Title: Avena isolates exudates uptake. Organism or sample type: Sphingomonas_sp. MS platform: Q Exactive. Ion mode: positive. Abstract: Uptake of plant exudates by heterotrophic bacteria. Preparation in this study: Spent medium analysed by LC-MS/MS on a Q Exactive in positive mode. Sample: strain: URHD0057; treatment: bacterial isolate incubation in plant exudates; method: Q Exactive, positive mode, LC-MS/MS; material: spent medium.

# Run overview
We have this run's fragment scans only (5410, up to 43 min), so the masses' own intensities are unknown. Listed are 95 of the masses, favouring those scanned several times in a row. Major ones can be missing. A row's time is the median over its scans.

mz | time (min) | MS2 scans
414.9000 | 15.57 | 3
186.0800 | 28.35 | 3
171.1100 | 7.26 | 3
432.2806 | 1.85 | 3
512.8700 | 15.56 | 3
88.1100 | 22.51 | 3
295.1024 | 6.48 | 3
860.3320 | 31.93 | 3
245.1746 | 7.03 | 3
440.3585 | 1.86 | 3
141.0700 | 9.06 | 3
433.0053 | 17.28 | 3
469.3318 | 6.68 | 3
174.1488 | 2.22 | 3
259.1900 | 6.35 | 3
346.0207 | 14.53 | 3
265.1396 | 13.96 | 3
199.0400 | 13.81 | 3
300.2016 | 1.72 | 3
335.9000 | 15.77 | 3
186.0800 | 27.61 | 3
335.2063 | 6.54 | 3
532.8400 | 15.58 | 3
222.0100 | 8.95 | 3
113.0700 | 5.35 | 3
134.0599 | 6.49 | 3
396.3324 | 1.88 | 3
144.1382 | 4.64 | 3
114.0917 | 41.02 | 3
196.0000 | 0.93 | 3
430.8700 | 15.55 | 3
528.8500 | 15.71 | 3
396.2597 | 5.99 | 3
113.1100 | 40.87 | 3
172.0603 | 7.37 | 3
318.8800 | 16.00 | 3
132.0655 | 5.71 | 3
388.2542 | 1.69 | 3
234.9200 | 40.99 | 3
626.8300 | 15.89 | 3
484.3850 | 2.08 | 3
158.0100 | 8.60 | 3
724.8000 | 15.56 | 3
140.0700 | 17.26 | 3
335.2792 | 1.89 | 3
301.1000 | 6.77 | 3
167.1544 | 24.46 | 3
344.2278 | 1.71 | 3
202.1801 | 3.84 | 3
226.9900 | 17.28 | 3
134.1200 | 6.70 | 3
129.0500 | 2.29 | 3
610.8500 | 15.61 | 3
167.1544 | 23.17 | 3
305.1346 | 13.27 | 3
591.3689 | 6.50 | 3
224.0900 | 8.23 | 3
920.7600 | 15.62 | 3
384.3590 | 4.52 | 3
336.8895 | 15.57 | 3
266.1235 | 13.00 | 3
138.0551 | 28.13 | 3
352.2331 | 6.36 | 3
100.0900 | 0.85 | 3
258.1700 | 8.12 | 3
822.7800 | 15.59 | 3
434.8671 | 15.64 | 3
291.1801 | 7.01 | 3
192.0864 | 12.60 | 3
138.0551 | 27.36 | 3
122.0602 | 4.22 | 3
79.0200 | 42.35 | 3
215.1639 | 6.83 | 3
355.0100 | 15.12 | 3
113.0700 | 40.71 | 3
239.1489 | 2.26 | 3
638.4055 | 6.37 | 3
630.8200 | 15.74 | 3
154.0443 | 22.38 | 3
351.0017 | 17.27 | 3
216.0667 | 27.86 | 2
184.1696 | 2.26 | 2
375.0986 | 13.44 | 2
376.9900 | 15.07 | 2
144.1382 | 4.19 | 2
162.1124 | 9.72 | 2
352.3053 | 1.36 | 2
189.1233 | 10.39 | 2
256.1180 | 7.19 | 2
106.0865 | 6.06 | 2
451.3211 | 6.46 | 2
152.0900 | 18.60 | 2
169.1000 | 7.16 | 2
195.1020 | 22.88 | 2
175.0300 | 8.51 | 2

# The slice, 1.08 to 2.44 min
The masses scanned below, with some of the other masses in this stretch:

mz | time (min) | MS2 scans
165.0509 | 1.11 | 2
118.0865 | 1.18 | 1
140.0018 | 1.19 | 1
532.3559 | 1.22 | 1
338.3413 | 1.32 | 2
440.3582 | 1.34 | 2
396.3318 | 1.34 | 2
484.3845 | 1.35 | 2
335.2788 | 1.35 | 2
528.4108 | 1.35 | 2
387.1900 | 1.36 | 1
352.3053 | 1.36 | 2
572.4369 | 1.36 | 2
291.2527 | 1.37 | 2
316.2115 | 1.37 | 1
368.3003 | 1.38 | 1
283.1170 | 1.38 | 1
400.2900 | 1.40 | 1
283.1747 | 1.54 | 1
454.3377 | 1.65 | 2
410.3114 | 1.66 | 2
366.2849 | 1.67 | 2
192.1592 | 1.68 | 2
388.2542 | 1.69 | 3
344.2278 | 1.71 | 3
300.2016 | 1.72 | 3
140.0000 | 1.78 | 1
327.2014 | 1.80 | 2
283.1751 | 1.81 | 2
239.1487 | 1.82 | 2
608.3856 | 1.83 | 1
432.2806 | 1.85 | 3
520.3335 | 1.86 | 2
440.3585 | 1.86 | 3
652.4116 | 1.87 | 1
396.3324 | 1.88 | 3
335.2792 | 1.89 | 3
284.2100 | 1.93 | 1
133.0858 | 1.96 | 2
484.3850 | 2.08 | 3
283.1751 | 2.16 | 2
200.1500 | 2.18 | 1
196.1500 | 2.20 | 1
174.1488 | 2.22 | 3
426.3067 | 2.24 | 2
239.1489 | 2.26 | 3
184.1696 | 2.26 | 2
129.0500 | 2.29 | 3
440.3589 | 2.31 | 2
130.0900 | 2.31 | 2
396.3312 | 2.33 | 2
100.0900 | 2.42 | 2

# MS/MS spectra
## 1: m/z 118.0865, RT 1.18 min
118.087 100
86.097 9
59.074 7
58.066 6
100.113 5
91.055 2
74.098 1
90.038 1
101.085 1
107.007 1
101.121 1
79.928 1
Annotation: By mass alone: 86.097 C5H12N+. Commonly read as 86.097 (leucine or isoleucine immonium), though other structures fit. Formula: undetermined. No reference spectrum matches.

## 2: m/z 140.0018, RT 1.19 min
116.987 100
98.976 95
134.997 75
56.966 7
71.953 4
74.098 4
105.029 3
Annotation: Likely inorganic or metal-containing ion.

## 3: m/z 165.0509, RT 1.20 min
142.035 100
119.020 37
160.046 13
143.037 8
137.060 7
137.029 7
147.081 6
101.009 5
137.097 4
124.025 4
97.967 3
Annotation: Reads as magnesium adduct ion (MgC6H9N2O2+).

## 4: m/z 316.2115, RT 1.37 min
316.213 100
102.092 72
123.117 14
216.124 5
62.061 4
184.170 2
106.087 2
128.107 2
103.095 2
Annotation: By mass alone: 123.117 C9H15+, 102.092 C5H12NO+. Formula: undetermined. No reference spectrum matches.

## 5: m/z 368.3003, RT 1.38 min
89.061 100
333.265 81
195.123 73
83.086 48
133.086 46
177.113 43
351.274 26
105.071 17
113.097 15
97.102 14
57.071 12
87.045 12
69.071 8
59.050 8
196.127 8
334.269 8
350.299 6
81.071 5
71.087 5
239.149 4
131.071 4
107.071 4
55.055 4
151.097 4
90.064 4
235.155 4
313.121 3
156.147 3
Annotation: By mass alone: 133.086 C6H13O3+, 113.097 C7H13O+, 105.071 C8H9+, 97.102 C7H13+, 89.061 C4H9O2+, 87.045 C4H7O2+, 83.086 C6H11+, 81.071 C6H9+, 69.071 C5H9+. Commonly read as 133.086 (polyethylene glycol unit), 89.061 (polyethylene glycol unit), though other structures fit. Formula: undetermined. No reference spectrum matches.

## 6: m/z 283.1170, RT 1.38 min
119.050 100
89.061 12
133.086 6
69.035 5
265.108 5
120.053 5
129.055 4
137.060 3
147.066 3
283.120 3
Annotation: By mass alone: 133.086 C6H13O3+, 89.061 C4H9O2+. Formula: undetermined. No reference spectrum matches.

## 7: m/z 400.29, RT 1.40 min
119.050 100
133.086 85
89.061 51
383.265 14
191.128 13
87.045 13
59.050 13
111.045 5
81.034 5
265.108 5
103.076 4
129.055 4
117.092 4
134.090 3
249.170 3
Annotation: By mass alone: 133.086 C6H13O3+, 111.045 C6H7O2+, 89.061 C4H9O2+, 87.045 C4H7O2+, 81.034 C5H5O+. Commonly read as 133.086 (polyethylene glycol unit), 89.061 (polyethylene glycol unit), though other structures fit. Formula: undetermined. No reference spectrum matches.

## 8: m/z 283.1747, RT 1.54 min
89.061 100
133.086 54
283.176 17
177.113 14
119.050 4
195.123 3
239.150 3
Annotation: Neutral formula C12H26O7 ([M+H]+); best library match Hexaethylene glycol, SMILES OCCOCCOCCOCCOCCOCCO. Class: Organooxygen compounds.
Fragment ions:
  m/z 283.176 C12H27O7+ precursor
  m/z 239.150 C10H23O6+
  m/z 195.123 C8H19O5+ (piece *OCCOCCOCCOCCO)
  m/z 177.113 C8H17O4+ (piece *CCOCCOCCOCCO)
  m/z 133.086 C6H13O3+ (piece *CCOCCOCCO)
  m/z 89.061 C4H9O2+ (piece *CCOCCO)

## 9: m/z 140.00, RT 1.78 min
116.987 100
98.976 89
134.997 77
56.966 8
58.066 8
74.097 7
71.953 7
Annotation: Likely inorganic or metal-containing ion.

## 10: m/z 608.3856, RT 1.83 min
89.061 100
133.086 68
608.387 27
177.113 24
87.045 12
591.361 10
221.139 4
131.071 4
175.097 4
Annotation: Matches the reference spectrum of HO-PEG13-OH. Formula C26H54O14, ion [M+NH4]+, structure OCCOCCOCCOCCOCCOCCOCCOCCOCCOCCOCCOCCOCCO.
Fragment ions:
  m/z 608.387 C26H58NO14+ precursor
  m/z 221.139 C10H21O5+ (piece *CCOCCOCCOCCOCCO)
  m/z 177.113 C8H17O4+ (piece *CCOCCOCCOCCO)
  m/z 133.086 C6H13O3+ (piece *CCOCCOCCO)
  m/z 89.061 C4H9O2+ (piece *CCOCCO)
  m/z 87.045 C4H7O2+

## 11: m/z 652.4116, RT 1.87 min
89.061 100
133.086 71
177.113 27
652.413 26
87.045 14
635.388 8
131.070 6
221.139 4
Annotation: C28H58O15, [M+NH4]+: HO-PEG14-OH or an isomer (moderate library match). OCCOCCOCCOCCOCCOCCOCCOCCOCCOCCOCCOCCOCCOCCO.
Fragment ions:
  m/z 652.413 C28H62NO15+ precursor
  m/z 635.388 C28H59O15+
  m/z 221.139 C10H21O5+
  m/z 177.113 C8H17O4+
  m/z 133.086 C6H13O3+
  m/z 131.070 C6H11O3+
  m/z 89.061 C4H9O2+
  m/z 87.045 C4H7O2+

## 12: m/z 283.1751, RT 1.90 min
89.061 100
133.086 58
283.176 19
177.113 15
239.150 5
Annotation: Level 2: Hexaethylene glycol | C12H26O7 | [M+H]+ | OCCOCCOCCOCCOCCOCCO. (Organooxygen compounds).
Fragment ions:
  m/z 283.176 C12H27O7+ precursor
  m/z 239.150 C10H23O6+
  m/z 177.113 C8H17O4+ (piece *CCOCCOCCOCCO)
  m/z 133.086 C6H13O3+ (piece *CCOCCOCCO)
  m/z 89.061 C4H9O2+ (piece *CCOCCO)

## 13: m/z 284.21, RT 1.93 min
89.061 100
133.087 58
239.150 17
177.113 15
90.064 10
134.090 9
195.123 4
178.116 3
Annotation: Formula: undetermined. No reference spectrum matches.

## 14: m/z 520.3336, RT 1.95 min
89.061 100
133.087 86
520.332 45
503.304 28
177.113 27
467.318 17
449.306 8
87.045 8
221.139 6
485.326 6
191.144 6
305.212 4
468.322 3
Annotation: Formula C22H46O12, ion [M+NH4]+. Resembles undecaethylene glycol (OCCOCCOCCOCCOCCOCCOCCOCCOCCOCCOCCO) but not peak for peak; possibly an isomer. Compound class: Organooxygen compounds.
Fragment ions:
  m/z 520.332 C22H50NO12+ precursor
  m/z 221.139 C10H21O5+
  m/z 177.113 C8H17O4+
  m/z 133.087 C6H13O3+
  m/z 89.061 C4H9O2+
  m/z 87.045 C4H7O2+

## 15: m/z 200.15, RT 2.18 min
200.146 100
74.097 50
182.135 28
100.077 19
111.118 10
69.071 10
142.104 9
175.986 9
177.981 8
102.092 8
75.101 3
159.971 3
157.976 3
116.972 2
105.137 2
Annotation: Formula: undetermined. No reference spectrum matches.

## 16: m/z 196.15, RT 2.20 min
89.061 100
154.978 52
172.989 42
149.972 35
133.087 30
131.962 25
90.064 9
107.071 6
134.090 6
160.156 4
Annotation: Formula: undetermined. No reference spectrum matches.

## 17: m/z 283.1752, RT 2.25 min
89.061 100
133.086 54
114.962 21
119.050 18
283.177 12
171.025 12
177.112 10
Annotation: By mass alone: 133.086 C6H13O3+, 89.061 C4H9O2+. Commonly read as 133.086 (polyethylene glycol unit), 89.061 (polyethylene glycol unit), though other structures fit. Formula: undetermined. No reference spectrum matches.

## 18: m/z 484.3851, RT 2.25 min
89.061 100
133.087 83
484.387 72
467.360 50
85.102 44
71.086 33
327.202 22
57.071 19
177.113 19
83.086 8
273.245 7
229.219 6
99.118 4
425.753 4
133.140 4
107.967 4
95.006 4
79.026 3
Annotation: By mass alone: 133.087 C6H13O3+, 89.061 C4H9O2+, 85.102 C6H13+, 83.086 C6H11+, 71.086 C5H11+. Commonly read as 133.087 (polyethylene glycol unit), 89.061 (polyethylene glycol unit), though other structures fit. Formula: undetermined. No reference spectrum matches.

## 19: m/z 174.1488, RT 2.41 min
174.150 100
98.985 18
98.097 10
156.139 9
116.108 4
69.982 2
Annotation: By mass alone: 156.139 C9H18NO+, 116.108 C6H14NO+, 98.097 C6H12N+. Formula: undetermined. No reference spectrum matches.

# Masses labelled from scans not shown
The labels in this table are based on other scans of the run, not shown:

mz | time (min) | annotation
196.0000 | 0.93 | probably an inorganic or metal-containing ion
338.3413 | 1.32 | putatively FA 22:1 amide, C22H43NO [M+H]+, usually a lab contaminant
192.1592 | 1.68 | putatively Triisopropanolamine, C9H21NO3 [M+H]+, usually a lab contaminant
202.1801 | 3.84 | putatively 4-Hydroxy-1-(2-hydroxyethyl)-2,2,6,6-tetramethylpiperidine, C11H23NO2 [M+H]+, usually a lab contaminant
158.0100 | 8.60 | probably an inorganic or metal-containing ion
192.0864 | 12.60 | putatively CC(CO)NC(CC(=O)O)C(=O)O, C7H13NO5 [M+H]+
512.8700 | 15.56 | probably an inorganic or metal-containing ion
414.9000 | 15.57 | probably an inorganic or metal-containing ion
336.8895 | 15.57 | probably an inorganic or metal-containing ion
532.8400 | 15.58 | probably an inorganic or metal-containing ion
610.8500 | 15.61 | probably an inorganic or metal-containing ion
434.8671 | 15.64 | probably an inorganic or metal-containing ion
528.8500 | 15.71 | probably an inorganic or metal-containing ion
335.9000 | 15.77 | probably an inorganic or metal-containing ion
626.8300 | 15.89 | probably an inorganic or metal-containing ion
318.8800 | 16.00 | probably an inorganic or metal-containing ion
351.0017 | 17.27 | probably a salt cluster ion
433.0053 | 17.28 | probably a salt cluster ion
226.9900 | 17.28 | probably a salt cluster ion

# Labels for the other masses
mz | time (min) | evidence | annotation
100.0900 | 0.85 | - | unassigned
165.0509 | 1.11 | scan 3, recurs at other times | probably a magnesium adduct ion (perhaps background, or a peak's tail)
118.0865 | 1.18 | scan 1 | unassigned
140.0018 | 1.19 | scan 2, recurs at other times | probably an inorganic or metal-containing ion (perhaps background, or a peak's tail)
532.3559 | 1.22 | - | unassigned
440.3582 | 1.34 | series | probably a PEG-type polymer or detergent, one of a series with steps of C2H4O
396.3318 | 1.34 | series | probably a PEG-type polymer or detergent, one of a series with steps of C2H4O
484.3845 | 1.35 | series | probably a PEG-type polymer or detergent, one of a series with steps of C2H4O
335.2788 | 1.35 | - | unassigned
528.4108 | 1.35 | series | probably a PEG-type polymer or detergent, one of a series with steps of C2H4O
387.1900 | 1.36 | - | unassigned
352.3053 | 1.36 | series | probably a PEG-type polymer or detergent, one of a series with steps of C2H4O
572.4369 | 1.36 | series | probably a PEG-type polymer or detergent, one of a series with steps of C2H4O
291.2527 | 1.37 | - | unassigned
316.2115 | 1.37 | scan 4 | unassigned
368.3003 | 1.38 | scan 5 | unassigned
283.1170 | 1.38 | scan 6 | unassigned
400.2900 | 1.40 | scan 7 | unassigned
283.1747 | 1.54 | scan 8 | putatively Hexaethylene glycol, C12H26O7 [M+H]+, usually a lab contaminant
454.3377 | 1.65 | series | probably a PEG-type polymer or detergent, one of a series with steps of C2H4O
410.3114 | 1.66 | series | probably a PEG-type polymer or detergent, one of a series with steps of C2H4O
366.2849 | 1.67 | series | probably a PEG-type polymer or detergent, one of a series with steps of C2H4O
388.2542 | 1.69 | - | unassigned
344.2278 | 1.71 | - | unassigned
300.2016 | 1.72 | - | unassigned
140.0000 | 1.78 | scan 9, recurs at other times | probably an inorganic or metal-containing ion (perhaps background, or a peak's tail)
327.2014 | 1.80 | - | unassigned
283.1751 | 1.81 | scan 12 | putatively Hexaethylene glycol, C12H26O7 [M+H]+, usually a lab contaminant
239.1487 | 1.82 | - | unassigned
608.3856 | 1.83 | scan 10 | putatively HO-PEG13-OH, C26H54O14 [M+NH4]+, usually a lab contaminant
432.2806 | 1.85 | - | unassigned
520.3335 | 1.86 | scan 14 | tentatively undecaethylene glycol or an isomer, C22H46O12 [M+NH4]+, usually a lab contaminant
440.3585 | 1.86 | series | probably a PEG-type polymer or detergent, one of a series with steps of C2H4O
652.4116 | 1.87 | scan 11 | tentatively HO-PEG14-OH or an isomer, C28H58O15 [M+NH4]+, usually a lab contaminant
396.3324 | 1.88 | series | probably a PEG-type polymer or detergent, one of a series with steps of C2H4O
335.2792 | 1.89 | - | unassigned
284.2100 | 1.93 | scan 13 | unassigned
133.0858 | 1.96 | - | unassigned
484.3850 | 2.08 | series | probably a PEG-type polymer or detergent, one of a series with steps of C2H4O
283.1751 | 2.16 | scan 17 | unassigned
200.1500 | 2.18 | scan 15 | unassigned
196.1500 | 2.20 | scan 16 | unassigned
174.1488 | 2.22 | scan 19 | unassigned
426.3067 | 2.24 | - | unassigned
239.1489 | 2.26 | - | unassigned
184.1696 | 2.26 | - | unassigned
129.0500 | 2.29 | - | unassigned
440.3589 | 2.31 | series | probably a PEG-type polymer or detergent, one of a series with steps of C2H4O
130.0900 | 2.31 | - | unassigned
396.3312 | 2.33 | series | probably a PEG-type polymer or detergent, one of a series with steps of C2H4O
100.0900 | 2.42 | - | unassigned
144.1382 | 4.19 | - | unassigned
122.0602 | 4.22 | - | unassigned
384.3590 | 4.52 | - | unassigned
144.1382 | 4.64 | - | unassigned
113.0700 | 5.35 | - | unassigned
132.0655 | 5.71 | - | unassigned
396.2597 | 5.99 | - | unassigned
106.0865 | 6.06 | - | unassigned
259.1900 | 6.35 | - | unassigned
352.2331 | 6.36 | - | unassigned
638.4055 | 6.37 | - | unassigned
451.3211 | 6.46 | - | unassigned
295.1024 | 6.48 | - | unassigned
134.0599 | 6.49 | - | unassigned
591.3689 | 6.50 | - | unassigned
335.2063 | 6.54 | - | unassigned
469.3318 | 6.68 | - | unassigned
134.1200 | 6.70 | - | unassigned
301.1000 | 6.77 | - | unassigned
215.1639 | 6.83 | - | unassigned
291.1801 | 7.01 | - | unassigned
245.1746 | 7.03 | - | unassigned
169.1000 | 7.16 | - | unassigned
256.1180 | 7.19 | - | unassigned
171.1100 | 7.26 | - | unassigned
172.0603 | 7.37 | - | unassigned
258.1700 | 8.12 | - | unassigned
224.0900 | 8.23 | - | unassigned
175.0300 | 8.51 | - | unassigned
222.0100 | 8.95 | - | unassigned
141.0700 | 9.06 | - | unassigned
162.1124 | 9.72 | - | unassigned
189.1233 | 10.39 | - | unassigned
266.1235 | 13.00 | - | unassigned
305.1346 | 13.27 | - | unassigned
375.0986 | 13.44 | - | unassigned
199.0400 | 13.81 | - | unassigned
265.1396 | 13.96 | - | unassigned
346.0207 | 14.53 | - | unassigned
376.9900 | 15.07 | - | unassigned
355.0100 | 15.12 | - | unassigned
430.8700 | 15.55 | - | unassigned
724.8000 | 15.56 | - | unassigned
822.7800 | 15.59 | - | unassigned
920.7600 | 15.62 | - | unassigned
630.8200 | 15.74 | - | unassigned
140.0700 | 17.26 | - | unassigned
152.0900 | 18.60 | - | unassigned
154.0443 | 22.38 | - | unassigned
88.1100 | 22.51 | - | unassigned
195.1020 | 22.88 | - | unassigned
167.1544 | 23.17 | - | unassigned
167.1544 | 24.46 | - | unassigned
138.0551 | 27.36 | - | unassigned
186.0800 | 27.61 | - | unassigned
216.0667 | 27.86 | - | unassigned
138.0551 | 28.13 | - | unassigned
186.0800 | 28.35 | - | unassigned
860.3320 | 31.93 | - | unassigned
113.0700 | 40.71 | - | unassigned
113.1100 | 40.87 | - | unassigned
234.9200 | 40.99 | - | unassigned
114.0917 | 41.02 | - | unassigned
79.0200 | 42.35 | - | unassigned